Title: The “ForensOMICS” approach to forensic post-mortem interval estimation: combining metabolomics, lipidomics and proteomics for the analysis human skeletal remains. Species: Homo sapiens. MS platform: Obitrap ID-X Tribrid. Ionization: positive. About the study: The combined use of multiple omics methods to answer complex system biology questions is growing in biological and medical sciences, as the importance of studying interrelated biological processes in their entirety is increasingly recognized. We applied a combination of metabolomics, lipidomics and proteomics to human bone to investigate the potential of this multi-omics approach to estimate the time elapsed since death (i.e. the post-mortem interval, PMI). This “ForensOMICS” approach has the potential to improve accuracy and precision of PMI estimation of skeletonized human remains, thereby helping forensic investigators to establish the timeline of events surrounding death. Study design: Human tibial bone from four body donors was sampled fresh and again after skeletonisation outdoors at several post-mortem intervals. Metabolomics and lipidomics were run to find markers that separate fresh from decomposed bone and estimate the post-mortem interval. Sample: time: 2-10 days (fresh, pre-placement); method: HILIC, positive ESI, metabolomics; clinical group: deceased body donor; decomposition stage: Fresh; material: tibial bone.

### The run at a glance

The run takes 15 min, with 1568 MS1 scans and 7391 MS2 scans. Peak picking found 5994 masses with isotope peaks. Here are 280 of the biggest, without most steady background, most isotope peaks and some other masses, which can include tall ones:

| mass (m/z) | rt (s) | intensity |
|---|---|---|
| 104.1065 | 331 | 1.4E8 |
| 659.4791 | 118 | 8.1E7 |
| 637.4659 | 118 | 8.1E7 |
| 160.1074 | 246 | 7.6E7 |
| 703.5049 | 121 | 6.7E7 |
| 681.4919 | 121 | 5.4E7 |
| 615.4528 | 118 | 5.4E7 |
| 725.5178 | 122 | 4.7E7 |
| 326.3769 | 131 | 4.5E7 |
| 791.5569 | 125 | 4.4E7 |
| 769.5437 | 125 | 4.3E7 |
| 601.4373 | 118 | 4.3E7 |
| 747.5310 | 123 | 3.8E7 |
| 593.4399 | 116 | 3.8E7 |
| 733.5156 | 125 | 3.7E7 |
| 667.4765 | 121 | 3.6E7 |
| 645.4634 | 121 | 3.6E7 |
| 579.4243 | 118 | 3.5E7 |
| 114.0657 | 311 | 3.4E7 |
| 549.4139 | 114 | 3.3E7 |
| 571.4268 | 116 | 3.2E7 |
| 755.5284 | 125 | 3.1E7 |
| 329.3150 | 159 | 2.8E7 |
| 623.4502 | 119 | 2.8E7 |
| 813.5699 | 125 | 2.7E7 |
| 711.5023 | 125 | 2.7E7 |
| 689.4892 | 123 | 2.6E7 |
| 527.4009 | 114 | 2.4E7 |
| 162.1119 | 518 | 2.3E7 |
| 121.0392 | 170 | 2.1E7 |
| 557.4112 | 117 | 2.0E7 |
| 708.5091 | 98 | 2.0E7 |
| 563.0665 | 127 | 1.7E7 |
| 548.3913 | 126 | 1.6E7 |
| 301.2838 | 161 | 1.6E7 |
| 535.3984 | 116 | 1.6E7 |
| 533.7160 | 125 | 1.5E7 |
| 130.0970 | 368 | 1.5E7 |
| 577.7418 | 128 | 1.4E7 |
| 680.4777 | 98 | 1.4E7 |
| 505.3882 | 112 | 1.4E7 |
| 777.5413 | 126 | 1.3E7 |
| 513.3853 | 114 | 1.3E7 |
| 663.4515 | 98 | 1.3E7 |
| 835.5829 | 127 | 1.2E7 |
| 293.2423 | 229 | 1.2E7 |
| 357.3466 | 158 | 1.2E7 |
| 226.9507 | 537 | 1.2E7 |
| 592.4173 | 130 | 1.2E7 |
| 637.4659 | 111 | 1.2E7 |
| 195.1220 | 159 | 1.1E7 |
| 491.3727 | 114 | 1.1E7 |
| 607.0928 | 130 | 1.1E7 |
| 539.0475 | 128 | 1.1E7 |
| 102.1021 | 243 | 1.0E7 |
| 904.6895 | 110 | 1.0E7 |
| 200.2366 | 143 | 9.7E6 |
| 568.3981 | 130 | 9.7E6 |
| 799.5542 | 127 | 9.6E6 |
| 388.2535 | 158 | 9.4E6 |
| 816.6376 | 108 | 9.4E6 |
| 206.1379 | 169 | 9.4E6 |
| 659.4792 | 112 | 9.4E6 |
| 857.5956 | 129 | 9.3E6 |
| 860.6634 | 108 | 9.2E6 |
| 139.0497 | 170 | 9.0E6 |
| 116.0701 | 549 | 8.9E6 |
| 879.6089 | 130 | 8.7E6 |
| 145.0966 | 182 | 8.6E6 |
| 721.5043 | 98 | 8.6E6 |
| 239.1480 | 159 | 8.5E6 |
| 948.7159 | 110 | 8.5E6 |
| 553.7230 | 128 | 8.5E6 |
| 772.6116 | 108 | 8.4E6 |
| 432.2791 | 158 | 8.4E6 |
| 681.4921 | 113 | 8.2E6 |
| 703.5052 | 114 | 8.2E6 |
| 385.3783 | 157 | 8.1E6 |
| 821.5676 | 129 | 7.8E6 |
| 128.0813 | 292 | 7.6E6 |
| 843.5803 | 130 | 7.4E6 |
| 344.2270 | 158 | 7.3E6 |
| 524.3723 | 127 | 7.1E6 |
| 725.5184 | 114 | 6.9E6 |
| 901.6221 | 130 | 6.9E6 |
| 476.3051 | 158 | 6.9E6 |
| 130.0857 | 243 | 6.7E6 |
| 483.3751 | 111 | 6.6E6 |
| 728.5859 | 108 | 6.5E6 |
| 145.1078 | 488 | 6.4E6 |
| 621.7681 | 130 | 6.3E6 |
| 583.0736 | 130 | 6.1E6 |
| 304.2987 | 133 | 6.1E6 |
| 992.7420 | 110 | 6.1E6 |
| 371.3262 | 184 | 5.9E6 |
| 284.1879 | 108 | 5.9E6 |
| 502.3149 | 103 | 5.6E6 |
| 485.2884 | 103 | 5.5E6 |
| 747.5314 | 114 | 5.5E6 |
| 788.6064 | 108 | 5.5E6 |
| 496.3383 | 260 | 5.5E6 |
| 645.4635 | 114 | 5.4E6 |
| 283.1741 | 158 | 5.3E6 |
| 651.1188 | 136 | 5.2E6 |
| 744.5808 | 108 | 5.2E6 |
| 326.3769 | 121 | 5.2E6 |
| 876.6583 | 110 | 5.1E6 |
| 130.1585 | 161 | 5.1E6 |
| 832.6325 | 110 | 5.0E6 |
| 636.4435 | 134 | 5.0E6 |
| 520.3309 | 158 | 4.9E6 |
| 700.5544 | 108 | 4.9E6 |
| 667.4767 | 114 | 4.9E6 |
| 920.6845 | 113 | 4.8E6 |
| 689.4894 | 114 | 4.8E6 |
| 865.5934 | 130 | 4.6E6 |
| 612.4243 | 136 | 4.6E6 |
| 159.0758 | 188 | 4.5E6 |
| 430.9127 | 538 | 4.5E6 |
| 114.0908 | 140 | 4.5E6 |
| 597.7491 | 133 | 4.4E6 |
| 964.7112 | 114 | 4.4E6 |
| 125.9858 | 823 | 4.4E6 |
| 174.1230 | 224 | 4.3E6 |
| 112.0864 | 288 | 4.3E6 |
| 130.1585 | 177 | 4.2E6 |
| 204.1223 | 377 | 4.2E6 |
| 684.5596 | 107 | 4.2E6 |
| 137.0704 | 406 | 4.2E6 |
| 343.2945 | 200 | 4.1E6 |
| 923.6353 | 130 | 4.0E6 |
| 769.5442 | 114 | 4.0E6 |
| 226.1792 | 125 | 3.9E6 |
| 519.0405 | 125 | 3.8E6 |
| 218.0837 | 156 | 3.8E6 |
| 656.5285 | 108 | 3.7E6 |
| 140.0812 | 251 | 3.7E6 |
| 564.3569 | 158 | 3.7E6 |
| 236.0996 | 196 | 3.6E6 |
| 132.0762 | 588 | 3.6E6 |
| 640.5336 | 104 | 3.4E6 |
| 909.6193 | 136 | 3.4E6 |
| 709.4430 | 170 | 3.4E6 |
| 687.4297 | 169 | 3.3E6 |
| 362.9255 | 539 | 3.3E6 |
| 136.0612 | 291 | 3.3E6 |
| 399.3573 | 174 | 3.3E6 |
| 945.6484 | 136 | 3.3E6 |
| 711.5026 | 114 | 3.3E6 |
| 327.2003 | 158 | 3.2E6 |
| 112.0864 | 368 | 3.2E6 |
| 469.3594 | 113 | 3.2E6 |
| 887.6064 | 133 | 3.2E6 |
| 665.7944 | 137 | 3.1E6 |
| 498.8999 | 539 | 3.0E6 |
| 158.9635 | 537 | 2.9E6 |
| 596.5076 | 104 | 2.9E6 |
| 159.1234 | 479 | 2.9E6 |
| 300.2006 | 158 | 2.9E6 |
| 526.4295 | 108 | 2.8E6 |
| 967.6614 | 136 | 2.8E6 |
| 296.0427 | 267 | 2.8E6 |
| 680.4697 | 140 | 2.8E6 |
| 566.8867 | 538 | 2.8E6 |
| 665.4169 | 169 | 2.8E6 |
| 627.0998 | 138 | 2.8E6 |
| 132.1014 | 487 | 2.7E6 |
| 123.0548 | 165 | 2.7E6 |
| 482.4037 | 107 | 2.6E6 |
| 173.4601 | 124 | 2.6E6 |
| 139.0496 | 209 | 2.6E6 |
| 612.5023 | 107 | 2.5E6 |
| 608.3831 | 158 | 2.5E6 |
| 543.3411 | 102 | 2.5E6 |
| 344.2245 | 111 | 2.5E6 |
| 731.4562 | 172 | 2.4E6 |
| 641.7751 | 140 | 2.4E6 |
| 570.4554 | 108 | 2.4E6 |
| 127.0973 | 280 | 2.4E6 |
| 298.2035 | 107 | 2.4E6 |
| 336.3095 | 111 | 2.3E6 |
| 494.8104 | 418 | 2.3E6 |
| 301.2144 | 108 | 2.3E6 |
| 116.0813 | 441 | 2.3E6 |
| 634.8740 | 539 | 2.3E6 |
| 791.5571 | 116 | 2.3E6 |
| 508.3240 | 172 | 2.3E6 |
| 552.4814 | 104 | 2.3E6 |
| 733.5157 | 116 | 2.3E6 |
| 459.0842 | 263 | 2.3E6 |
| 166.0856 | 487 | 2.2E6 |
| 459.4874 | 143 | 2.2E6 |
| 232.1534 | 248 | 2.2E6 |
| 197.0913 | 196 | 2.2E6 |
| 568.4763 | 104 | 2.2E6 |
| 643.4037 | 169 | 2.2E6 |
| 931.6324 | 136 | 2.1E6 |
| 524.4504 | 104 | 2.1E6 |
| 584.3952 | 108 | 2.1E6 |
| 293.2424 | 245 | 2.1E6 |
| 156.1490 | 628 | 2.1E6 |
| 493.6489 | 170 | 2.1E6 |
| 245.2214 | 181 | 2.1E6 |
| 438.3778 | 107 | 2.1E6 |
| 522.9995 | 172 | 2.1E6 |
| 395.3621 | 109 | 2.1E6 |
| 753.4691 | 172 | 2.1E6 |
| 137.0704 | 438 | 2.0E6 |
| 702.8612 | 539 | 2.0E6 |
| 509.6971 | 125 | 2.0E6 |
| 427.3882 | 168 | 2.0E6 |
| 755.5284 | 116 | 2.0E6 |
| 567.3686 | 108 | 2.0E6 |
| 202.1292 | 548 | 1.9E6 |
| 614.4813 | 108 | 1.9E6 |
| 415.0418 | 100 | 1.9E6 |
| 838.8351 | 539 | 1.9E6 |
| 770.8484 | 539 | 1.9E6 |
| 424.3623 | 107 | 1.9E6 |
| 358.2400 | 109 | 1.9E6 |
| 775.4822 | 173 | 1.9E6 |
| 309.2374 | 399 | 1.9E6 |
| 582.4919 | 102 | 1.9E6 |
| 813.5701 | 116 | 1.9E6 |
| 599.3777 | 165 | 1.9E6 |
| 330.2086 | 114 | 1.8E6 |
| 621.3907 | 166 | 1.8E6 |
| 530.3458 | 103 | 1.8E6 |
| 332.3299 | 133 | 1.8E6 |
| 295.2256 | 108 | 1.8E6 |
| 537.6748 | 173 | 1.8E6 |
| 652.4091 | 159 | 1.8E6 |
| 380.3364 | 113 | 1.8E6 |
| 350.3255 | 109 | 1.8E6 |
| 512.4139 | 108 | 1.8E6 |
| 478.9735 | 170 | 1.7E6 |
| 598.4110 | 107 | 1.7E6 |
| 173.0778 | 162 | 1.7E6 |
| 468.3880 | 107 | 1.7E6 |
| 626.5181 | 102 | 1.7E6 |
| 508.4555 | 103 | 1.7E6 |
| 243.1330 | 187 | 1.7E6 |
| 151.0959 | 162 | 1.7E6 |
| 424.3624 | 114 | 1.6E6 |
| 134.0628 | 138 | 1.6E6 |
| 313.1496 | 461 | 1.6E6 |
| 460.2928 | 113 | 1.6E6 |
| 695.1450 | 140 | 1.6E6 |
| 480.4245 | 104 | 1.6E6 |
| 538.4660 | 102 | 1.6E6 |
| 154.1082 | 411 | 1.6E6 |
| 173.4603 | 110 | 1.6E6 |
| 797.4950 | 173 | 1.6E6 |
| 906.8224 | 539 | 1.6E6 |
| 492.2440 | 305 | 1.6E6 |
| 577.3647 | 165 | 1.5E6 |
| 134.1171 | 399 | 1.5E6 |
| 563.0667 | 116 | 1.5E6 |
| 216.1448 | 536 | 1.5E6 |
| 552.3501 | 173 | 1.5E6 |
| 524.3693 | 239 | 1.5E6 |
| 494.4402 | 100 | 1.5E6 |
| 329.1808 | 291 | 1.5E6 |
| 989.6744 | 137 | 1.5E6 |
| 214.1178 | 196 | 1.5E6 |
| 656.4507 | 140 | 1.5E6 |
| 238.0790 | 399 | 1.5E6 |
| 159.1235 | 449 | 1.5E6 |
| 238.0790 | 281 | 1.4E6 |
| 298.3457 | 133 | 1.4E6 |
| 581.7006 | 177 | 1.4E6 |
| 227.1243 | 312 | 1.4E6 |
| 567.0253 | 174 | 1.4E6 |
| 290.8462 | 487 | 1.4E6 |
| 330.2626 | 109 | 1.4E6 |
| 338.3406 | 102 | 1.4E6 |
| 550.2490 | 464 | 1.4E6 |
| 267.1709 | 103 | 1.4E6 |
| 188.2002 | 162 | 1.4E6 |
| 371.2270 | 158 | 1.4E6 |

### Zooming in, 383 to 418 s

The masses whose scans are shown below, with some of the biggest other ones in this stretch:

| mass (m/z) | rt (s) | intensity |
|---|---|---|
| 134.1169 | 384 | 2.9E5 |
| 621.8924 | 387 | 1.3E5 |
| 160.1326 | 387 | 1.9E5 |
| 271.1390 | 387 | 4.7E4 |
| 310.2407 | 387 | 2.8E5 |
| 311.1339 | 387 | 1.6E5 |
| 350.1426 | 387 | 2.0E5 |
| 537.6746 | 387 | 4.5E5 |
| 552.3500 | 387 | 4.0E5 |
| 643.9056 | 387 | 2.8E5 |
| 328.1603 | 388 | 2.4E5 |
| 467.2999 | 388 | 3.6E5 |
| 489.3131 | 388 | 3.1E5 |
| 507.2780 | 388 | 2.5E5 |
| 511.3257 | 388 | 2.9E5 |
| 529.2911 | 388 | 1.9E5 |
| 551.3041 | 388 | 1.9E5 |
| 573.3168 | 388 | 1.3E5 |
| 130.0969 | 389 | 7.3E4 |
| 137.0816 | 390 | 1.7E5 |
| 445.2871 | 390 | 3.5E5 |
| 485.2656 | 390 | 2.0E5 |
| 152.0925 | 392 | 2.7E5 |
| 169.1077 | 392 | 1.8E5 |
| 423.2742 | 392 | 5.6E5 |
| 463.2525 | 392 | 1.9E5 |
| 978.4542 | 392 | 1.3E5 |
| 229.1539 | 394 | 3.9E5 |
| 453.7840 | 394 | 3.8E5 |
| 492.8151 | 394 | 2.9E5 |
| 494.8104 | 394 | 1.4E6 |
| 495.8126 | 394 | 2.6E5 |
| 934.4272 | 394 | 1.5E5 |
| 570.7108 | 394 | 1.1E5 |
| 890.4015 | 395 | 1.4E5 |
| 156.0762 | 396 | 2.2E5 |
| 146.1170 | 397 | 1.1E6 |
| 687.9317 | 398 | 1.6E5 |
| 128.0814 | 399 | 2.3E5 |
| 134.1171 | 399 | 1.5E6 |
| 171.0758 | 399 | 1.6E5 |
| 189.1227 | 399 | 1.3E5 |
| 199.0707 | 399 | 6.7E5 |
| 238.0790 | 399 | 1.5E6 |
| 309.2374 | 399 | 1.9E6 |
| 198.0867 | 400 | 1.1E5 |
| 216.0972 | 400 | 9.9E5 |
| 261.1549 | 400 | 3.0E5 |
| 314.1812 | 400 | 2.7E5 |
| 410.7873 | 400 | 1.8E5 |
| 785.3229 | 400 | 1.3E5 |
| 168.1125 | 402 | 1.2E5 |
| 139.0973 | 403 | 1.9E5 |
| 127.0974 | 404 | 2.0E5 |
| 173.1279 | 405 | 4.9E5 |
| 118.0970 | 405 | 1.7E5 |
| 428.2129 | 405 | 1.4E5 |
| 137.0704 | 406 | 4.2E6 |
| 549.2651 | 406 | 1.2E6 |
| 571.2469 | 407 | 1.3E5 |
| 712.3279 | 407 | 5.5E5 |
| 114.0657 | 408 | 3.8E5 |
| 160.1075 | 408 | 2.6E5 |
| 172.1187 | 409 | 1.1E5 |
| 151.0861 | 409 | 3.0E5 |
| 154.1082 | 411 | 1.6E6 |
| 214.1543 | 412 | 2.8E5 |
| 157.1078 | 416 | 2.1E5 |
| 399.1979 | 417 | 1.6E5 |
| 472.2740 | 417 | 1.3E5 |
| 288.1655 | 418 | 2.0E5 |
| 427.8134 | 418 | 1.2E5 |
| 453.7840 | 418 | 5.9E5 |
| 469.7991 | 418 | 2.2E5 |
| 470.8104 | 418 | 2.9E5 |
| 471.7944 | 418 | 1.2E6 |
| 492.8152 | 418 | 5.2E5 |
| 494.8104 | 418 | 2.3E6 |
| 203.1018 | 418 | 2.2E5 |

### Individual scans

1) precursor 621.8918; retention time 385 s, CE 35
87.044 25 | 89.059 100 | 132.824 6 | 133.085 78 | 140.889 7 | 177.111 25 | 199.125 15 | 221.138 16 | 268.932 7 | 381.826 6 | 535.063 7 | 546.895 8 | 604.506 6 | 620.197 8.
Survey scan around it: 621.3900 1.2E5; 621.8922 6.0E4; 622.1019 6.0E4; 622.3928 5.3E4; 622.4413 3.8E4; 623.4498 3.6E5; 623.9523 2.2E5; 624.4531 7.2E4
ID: Unassigned. The spectrum may be mixed.

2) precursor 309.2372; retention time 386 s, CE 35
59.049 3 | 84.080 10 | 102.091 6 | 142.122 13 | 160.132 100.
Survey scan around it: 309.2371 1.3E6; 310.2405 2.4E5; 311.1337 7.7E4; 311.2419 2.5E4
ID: Likely formula C14H32N2O5 ([M+H]+, ion C14H33N2O5+).
Structure candidates for C14H32N2O5 [M+H]+, most likely first:
- CC(O)CN(CC[N+]([O-])(CC(C)O)CC(C)O)CC(C)O (in silico) 12%
- CC(O)CN(CCN(CC(C)O)CC(O)CO)CC(C)O (in silico) 6%
- none of these 82%
Peaks:
- 84.080 C5H10N+
- 102.091 C5H12NO+
- 142.122 C8H16NO+
- 160.132 C8H18NO2+ (C6H15NO3 lost)

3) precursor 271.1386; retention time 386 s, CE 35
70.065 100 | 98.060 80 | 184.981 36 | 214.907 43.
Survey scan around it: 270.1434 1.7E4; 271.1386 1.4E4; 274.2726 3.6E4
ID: Best ion formula, uncertain: C11H19N4O4+. A better scan would help confirm this.
Structure candidates for C11H18N4O4 [M+H]+, most likely first:
- CC(NC(=O)CNC(=O)C1CCCN1C=O)C(N)=O (in silico) 10%
- NC(=O)CCC(NC(=O)C1CCCN1C=O)C(N)=O (in silico) 3%
- none of these 87%
Peaks:
- 70.065 C4H8N+
- 98.060 C5H8NO+ (C6H11N3O3 lost)

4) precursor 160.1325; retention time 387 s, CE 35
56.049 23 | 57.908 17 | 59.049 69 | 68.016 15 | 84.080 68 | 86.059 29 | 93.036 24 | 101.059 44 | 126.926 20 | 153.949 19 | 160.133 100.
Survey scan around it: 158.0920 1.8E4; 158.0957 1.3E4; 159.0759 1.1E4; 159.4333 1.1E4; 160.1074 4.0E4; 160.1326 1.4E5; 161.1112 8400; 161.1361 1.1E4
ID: The ion is C8H18NO2+.
Peaks:
- 56.049 C3H6N+ (C5H12O2 lost)
- 59.049 C3H7O+ (C5H11NO lost)
- 84.080 C5H10N+ (C3H8O2 lost)
- 86.059 C4H8NO+ (C4H10O lost)
- 101.059 C5H9O2+ (C3H9N lost)
- 160.133 precursor

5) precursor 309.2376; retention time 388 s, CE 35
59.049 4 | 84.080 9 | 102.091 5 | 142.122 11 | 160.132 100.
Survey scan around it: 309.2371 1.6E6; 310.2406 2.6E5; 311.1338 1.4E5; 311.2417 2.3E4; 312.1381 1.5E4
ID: Likely formula C14H32N2O5 ([M+H]+, ion C14H33N2O5+).
Structure candidates for C14H32N2O5 [M+H]+, most likely first:
- CC(O)CN(CC[N+]([O-])(CC(C)O)CC(C)O)CC(C)O (in silico) 12%
- CC(O)CN(CCN(CC(C)O)CC(O)CO)CC(C)O (in silico) 6%
- none of these 82%
Peaks:
- 84.080 C5H10N+
- 102.091 C5H12NO+
- 142.122 C8H16NO+
- 160.132 C8H18NO2+ (C6H15NO3 lost)

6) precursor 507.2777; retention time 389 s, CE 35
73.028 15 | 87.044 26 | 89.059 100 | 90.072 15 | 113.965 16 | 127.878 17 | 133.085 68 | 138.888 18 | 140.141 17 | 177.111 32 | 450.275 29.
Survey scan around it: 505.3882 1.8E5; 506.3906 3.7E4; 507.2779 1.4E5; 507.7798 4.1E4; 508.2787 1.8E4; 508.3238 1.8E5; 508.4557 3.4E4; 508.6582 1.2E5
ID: Unassigned.

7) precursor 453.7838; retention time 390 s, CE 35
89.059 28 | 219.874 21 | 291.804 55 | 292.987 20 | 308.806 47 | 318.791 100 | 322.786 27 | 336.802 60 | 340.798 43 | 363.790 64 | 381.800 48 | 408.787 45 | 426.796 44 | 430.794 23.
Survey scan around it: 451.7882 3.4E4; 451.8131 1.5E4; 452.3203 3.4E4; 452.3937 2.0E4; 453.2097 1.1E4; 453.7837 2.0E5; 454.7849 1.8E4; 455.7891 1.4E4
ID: Likely inorganic or metal-containing ion.

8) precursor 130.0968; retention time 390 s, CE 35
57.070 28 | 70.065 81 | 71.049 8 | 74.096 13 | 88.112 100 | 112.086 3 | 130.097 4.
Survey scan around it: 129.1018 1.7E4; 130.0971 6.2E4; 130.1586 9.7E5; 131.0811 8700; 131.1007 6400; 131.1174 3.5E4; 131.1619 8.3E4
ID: Likely formula C5H11N3O ([M+H]+, ion C5H12N3O+). The spectrum may be mixed.
Structure candidates for C5H11N3O [M+H]+, most likely first:
- 4-guanidinobutanal, N=C(N)NCCCC=O 18%
- 2-hydroxypyrrolidine-1-carboximidamide, N=C(N)N1CCCC1O 13%
- none of these 69%
Peaks:
- 57.070 C4H9+ (CH3N3O lost)
- 70.065 C4H8N+ (CH4N2O lost)
- 71.049 C4H7O+ (CH5N3 lost)
- 74.096 C4H12N+ (CN2O lost)
- 130.097 precursor

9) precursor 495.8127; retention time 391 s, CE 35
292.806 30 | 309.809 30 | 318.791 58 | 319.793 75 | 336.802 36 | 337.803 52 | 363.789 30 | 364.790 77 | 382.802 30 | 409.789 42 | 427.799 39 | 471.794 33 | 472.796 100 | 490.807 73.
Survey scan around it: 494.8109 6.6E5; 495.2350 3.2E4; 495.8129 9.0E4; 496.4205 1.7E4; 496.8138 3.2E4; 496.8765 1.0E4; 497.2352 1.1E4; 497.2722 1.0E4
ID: Likely inorganic or metal-containing ion.

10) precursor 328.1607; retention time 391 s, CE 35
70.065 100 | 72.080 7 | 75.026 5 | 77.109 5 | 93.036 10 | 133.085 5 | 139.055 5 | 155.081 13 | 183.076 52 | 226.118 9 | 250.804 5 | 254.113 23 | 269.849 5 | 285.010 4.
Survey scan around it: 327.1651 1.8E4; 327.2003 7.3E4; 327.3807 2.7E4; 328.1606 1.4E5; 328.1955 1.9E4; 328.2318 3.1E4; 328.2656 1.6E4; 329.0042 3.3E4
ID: Likely formula C13H21N5O5 ([M+H]+, ion C13H22N5O5+).
Structure candidates for C13H21N5O5 [M+H]+, most likely first:
- CC(NC(=O)C1CCCN1C(=O)CNC=O)C(=O)NCC(N)=O (in silico) 19%
- none of these 81%
Peaks:
- 70.065 C4H8N+
- 72.080 C4H10N+
- 133.085 C6H13O3+ (C7H9N5O2 lost)
- 155.081 C7H11N2O2+ (C6H11N3O3 lost)
- 183.076 C8H11N2O3+ (C5H11N3O2 lost)
- 226.118 C10H16N3O3+ (C3H6N2O2 lost)
- 254.113 C11H16N3O4+ (C2H6N2O lost)

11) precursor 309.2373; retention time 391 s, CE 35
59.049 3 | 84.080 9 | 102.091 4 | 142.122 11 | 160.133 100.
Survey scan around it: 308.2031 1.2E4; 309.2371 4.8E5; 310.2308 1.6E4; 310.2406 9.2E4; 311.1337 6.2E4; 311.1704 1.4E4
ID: The ion is C14H33N2O5+.
Peaks:
- 84.080 C5H10N+
- 102.091 C5H12NO+
- 142.122 C8H16NO+
- 160.133 C8H18NO2+ (C6H15NO3 lost)

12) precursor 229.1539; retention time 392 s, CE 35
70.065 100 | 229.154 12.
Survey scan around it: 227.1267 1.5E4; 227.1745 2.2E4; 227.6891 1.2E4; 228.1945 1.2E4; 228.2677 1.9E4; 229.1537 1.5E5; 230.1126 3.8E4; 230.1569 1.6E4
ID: The ion is C11H21N2O3+.
Structure candidates for C11H20N2O3 [M+H]+, most likely first:
- Pro-ile, CCC(C)C(NC(=O)C1CCCN1)C(=O)O 14%
- none of these 86%
Peaks:
- 70.065 C4H8N+ (C7H13NO3 lost)
- 229.154 precursor

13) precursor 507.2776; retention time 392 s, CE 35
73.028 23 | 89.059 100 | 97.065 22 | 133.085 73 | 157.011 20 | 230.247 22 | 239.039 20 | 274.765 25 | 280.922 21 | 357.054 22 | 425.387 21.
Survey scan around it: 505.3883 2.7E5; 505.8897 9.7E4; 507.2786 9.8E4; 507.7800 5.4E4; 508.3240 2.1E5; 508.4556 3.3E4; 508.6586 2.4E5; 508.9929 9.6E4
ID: Not annotated.

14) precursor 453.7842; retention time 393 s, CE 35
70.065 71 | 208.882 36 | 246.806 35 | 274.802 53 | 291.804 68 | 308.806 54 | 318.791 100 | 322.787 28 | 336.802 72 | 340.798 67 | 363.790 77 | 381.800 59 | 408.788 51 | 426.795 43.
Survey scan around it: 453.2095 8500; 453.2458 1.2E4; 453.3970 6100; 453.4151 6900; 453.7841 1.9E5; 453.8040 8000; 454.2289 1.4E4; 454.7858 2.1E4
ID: Likely inorganic or metal-containing ion.

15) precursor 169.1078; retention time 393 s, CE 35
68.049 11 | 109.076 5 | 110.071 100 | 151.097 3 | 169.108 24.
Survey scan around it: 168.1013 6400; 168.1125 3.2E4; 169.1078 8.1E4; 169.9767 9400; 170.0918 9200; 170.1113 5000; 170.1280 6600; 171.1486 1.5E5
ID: Likely formula C7H12N4O ([M+H]+, ion C7H13N4O+).
Peaks:
- 68.049 C4H6N+ (C3H7N3O lost)
- 109.076 C6H9N2+ (CH4N2O lost)
- 110.071 C5H8N3+ (C2H5NO lost)
- 169.108 precursor

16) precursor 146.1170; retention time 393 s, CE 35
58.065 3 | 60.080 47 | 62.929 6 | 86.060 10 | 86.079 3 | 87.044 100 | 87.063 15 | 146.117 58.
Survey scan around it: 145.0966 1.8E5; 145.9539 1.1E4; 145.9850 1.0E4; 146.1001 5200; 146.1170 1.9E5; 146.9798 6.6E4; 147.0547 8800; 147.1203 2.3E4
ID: [M]+ of C7H16NO2; best candidate, uncertain: Deoxycarnitine, C[N+](C)(C)CCCC(=O)O.
Structure candidates for C7H16NO2 [M]+, most likely first:
- Deoxycarnitine, C[N+](C)(C)CCCC(=O)O 60%
- Acetylcholine, CC(=O)OCC[N+](C)(C)C 10%
- none of these 30%
Peaks:
- 60.080 C3H10N+ (C4H6O2 lost)
- 86.060 C4H8NO+ (C3H8O lost)
- 87.044 C4H7O2+ (C3H9N lost)
- 146.117 precursor

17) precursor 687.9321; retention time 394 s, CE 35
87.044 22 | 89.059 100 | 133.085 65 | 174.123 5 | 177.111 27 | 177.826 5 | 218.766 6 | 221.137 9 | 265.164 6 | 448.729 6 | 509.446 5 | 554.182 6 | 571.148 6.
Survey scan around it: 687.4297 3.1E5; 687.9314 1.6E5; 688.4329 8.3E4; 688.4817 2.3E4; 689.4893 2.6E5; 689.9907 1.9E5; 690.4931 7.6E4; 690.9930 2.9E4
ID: No annotation. The spectrum may be mixed.

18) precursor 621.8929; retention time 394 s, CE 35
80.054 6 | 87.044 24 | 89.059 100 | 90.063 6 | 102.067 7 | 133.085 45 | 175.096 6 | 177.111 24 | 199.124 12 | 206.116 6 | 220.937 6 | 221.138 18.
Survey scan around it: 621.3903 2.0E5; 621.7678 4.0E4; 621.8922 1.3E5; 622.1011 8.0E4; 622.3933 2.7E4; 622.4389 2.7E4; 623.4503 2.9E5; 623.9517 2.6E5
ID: No annotation. The spectrum may be mixed.

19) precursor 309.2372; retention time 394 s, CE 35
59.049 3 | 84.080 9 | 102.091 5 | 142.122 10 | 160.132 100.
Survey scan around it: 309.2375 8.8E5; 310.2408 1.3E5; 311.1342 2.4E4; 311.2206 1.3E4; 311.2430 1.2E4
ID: Likely formula C14H32N2O5 ([M+H]+, ion C14H33N2O5+).
Structure candidates for C14H32N2O5 [M+H]+, most likely first:
- CC(O)CN(CC[N+]([O-])(CC(C)O)CC(C)O)CC(C)O (in silico) 12%
- CC(O)CN(CCN(CC(C)O)CC(O)CO)CC(C)O (in silico) 6%
- none of these 82%
Peaks:
- 84.080 C5H10N+
- 102.091 C5H12NO+
- 142.122 C8H16NO+
- 160.132 C8H18NO2+ (C6H15NO3 lost)

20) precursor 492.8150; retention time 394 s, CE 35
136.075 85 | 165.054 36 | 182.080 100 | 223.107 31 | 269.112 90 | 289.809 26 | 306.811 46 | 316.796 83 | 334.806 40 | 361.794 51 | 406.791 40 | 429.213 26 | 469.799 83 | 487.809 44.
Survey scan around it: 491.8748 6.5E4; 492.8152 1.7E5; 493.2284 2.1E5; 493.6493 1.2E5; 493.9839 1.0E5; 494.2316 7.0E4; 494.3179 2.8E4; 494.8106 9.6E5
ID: Likely inorganic or metal-containing ion. A better scan would help confirm this. The spectrum may be mixed.

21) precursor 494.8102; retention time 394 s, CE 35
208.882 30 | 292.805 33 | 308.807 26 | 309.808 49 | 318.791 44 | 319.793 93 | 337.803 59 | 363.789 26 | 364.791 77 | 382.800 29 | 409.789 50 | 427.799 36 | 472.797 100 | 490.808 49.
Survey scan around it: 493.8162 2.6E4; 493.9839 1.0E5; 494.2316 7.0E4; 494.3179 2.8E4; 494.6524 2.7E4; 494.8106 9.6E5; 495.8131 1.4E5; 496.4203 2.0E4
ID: Likely inorganic or metal-containing ion.

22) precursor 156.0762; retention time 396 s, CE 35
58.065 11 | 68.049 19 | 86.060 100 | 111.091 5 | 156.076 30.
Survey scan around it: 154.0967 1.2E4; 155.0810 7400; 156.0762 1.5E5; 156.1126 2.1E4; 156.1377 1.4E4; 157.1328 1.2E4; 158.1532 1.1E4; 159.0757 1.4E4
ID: Likely formula C6H9N3O2 ([M+H]+, ion C6H10N3O2+).
Peaks:
- 58.065 C3H8N+ (C3H2N2O2 lost)
- 68.049 C4H6N+ (C2H4N2O2 lost)
- 86.060 C4H8NO+ (C2H2N2O lost)
- 156.076 precursor

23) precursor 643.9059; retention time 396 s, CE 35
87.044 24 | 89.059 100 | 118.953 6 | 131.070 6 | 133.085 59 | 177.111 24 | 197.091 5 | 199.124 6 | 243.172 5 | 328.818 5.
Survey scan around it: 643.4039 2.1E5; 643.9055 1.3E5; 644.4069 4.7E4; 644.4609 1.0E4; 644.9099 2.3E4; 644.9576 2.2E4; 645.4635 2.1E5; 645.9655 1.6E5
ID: Unknown. The spectrum may be mixed.

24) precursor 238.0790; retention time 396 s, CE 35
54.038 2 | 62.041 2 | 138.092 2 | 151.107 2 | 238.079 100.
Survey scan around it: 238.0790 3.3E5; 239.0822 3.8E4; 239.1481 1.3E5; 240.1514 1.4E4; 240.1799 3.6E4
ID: The ion is C8H13N3NaO4+. Another ion of the same compound would help confirm this.

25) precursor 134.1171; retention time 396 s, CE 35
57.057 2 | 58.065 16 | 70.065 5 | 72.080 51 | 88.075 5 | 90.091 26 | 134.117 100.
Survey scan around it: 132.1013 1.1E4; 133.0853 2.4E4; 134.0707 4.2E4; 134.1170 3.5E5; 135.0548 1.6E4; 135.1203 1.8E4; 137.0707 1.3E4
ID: The ion is C6H16NO2+.
Structure candidates, most likely first:
- bis(2-hydroxyethyl)-dimethylazanium, C[N+](C)(CCO)CCO as [M]+ 46%
- Ethyl diethanolamine, CCN(CCO)CCO as [M+H]+ 3%
- none of these 51%
Peaks:
- 58.065 C3H8N+ (C3H8O2 lost)
- 70.065 C4H8N+
- 72.080 C4H10N+ (C2H6O2 lost)
- 88.075 C4H10NO+ (C2H6O lost)
- 90.091 C4H12NO+ (C2H4O lost)
- 134.117 precursor

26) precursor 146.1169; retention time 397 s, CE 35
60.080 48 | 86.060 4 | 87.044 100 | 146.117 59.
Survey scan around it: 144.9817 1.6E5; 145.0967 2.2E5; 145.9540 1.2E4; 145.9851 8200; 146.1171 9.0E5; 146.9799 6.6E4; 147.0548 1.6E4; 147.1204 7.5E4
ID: The ion is C7H16NO2+.
Peaks:
- 60.080 C3H10N+ (C4H6O2 lost)
- 87.044 C4H7O2+ (C3H9N lost)
- 146.117 precursor

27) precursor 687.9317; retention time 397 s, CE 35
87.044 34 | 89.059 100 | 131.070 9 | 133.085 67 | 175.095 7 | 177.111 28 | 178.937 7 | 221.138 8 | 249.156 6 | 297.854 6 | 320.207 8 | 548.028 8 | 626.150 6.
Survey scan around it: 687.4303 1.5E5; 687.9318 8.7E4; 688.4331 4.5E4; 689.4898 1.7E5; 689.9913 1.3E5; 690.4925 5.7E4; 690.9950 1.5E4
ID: No confident match or formula. The spectrum may be mixed.

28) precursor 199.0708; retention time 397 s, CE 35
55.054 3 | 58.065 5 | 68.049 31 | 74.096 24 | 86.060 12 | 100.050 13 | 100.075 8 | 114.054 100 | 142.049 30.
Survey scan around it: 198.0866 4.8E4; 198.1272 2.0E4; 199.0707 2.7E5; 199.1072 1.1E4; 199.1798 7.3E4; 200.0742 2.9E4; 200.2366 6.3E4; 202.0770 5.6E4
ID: The ion is C8H11N2O4+.
Peaks:
- 58.065 C3H8N+ (C5H3NO4 lost)
- 68.049 C4H6N+ (C4H5NO4 lost)
- 86.060 C4H8NO+ (C4H3NO3 lost)
- 100.075 C5H10NO+ (C3HNO3 lost)
- 114.054 C5H8NO2+ (C3H3NO2 lost)
- 142.049 C6H8NO3+ (C2H3NO lost)

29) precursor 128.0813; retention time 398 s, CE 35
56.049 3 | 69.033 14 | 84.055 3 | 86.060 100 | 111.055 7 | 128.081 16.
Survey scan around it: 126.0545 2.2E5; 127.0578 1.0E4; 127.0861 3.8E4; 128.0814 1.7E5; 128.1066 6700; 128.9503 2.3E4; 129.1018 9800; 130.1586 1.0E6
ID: The ion is C5H10N3O+.
Structure candidates, most likely first:
- 4-guanidinobutanoic acid, NC(N)=NCCCC(=O)O as [M+H-H2O]+ 7%
- NC1=NCCCC(=O)N1 as [M+H]+ (in silico) 4%
- none of these 89%
Peaks:
- 69.033 C4H5O+ (CH5N3 lost)
- 86.060 C4H8NO+ (CH2N2 lost)
- 111.055 C5H7N2O+ (NH3 lost)
- 128.081 precursor

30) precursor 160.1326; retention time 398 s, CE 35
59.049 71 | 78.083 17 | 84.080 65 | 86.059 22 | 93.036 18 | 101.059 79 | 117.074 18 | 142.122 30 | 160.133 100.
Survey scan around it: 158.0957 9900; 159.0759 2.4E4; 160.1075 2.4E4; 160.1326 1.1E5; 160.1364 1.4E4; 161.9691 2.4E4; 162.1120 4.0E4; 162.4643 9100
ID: The ion is C8H18NO2+.
Peaks:
- 59.049 C3H7O+ (C5H11NO lost)
- 84.080 C5H10N+ (C3H8O2 lost)
- 86.059 C4H8NO+ (C4H10O lost)
- 101.059 C5H9O2+ (C3H9N lost)
- 142.122 C8H16NO+ (H2O lost)
- 160.133 precursor

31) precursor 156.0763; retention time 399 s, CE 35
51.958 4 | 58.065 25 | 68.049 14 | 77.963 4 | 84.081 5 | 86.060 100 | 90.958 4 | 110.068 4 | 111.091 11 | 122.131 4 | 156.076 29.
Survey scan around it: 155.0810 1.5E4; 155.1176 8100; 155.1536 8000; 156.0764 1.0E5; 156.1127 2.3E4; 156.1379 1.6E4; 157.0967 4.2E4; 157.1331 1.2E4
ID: Likely formula C6H9N3O2 ([M+H]+, ion C6H10N3O2+).
Peaks:
- 58.065 C3H8N+ (C3H2N2O2 lost)
- 68.049 C4H6N+ (C2H4N2O2 lost)
- 84.081 C5H10N+ (CN2O2 lost)
- 86.060 C4H8NO+ (C2H2N2O lost)
- 156.076 precursor

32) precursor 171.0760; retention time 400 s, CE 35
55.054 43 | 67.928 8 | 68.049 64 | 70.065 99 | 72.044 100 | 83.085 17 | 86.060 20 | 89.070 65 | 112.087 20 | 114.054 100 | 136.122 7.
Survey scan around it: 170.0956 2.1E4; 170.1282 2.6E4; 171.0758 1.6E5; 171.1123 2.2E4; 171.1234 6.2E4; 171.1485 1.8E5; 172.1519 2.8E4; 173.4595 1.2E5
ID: The ion is C7H11N2O3+.
Peaks:
- 55.054 C4H7+ (C3H4N2O3 lost)
- 68.049 C4H6N+ (C3H5NO3 lost)
- 70.065 C4H8N+ (C3H3NO3 lost)
- 72.044 C3H6NO+ (C4H5NO2 lost)
- 83.085 C6H11+ (CN2O3 lost)
- 86.060 C4H8NO+ (C3H3NO2 lost)
- 89.070 C3H9N2O+ (C4H2O2 lost)
- 114.054 C5H8NO2+ (C2H3NO lost)

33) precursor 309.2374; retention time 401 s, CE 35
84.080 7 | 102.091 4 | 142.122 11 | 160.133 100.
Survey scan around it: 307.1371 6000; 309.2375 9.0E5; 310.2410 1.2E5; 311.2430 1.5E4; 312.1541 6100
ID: Likely formula C14H32N2O5 ([M+H]+, ion C14H33N2O5+).
Structure candidates for C14H32N2O5 [M+H]+, most likely first:
- CC(O)CN(CC[N+]([O-])(CC(C)O)CC(C)O)CC(C)O (in silico) 12%
- CC(O)CN(CCN(CC(C)O)CC(O)CO)CC(C)O (in silico) 6%
- none of these 82%
Peaks:
- 84.080 C5H10N+
- 102.091 C5H12NO+
- 142.122 C8H16NO+
- 160.133 C8H18NO2+ (C6H15NO3 lost)

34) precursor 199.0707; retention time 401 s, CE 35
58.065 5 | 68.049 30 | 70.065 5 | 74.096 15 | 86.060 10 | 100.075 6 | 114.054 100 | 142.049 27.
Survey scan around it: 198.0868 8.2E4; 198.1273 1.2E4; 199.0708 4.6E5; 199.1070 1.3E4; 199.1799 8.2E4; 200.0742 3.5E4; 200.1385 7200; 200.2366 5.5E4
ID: The ion is C8H11N2O4+.
Peaks:
- 58.065 C3H8N+ (C5H3NO4 lost)
- 68.049 C4H6N+ (C4H5NO4 lost)
- 70.065 C4H8N+ (C4H3NO4 lost)
- 86.060 C4H8NO+ (C4H3NO3 lost)
- 100.075 C5H10NO+ (C3HNO3 lost)
- 114.054 C5H8NO2+ (C3H3NO2 lost)
- 142.049 C6H8NO3+ (C2H3NO lost)

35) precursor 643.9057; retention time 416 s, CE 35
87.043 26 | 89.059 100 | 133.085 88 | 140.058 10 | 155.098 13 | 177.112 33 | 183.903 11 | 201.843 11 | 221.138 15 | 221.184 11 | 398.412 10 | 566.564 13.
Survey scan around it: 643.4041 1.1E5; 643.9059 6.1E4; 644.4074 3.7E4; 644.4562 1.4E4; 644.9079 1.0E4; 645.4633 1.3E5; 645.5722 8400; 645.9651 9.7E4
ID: Unknown. The spectrum may be mixed.

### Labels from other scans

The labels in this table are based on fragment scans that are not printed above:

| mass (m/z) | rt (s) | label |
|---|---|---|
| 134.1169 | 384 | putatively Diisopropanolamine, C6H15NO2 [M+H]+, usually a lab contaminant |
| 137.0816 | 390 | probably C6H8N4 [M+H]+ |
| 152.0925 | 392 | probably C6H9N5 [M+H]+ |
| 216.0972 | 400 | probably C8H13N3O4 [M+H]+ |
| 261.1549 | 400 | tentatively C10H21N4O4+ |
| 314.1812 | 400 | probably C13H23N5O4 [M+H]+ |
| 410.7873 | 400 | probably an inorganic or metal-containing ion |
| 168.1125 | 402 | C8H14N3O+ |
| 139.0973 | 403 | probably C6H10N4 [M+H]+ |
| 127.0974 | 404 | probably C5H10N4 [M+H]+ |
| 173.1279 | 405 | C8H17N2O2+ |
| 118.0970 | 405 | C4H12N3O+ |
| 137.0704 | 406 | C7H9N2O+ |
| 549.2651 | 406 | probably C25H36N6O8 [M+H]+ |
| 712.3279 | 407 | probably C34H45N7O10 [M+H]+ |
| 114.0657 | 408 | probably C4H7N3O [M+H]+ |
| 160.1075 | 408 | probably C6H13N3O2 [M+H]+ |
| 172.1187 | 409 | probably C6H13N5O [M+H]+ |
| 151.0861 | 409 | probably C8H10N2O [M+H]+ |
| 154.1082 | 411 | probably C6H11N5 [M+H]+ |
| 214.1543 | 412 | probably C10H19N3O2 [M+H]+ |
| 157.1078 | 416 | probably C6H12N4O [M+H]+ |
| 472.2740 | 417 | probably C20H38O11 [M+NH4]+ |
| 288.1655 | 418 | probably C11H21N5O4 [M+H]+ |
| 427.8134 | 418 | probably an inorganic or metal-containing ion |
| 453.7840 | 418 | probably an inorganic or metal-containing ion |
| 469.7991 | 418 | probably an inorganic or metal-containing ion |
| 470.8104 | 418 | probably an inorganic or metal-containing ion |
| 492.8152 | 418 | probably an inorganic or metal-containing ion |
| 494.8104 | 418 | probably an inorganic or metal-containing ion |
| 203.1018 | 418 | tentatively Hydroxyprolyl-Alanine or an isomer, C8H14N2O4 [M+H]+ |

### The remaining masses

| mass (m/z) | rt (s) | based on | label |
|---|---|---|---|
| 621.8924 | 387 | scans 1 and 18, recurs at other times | unknown (perhaps background, or a peak's tail) |
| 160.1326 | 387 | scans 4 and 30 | C8H18NO2+ |
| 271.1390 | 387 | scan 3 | tentatively C11H19N4O4+ |
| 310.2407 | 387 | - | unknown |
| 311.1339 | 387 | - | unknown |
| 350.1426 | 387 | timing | probably [M+Na]+ of the molecule that gives 328.1603 (C13H21N5O5) |
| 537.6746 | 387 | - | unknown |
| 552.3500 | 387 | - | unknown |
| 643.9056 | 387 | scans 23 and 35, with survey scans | probably an isotope peak of 643.4041 |
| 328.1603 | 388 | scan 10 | probably C13H21N5O5 [M+H]+ |
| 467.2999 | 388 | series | likely an ethoxylated polymer, one of a series with steps of C2H4O |
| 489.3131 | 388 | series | likely an ethoxylated polymer, one of a series with steps of C2H4O |
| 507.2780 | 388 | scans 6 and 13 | unknown |
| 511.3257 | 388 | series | likely an ethoxylated polymer, one of a series with steps of C2H4O |
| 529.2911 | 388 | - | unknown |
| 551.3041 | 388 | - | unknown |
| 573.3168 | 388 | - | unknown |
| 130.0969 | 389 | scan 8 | probably C5H11N3O [M+H]+ (the spectrum may be mixed) |
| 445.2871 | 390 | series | likely an ethoxylated polymer, one of a series with steps of C2H4O |
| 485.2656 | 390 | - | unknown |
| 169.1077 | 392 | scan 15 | probably C7H12N4O [M+H]+ |
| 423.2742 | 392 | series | likely an ethoxylated polymer, one of a series with steps of C2H4O |
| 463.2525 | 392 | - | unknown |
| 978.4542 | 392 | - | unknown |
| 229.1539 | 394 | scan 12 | C11H21N2O3+ |
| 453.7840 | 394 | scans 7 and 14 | probably an inorganic or metal-containing ion |
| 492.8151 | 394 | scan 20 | probably an inorganic or metal-containing ion |
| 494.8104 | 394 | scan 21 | probably an inorganic or metal-containing ion |
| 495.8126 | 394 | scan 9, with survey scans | probably an isotope peak of 494.8104 |
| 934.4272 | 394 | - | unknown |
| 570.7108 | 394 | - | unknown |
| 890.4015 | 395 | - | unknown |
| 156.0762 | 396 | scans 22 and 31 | probably C6H9N3O2 [M+H]+ |
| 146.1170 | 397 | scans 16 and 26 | tentatively Deoxycarnitine, C7H16NO2 [M]+ |
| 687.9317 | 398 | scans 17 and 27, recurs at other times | unknown (perhaps background, or a peak's tail) |
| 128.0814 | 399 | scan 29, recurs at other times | C5H10N3O+ (perhaps background, or a peak's tail) |
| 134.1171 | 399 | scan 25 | C6H16NO2+ |
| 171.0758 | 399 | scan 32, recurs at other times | C7H11N2O3+ (perhaps background, or a peak's tail) |
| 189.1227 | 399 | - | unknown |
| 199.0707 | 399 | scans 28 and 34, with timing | probably [M+H-NH3]+ of the molecule that gives 216.0972 (C8H13N3O4) |
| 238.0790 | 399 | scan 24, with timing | probably [M+Na]+ of the molecule that gives 216.0972 (C8H13N3O4) |
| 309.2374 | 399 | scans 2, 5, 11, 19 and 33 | probably C14H32N2O5 [M+H]+ |
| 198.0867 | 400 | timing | probably [M+H-H2O]+ of the molecule that gives 216.0972 (C8H13N3O4) |
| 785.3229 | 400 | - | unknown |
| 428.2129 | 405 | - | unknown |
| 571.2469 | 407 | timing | probably [M+Na]+ of the molecule that gives 549.2651 (C25H36N6O8) |
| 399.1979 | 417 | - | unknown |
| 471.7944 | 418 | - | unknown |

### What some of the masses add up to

- At 388 s, 2 masses probably come from one molecule, C13H21N5O5: 328.1603 [M+H]+ and 350.1426 [M+Na]+.
- At 400 s, 4 masses probably come from one molecule, C8H13N3O4: 216.0972 [M+H]+, 238.0790 [M+Na]+, 198.0867 [M+H-H2O]+ and 199.0707 [M+H-NH3]+.
- At 406 s, 2 masses probably come from one molecule, C25H36N6O8: 549.2651 [M+H]+ and 571.2469 [M+Na]+.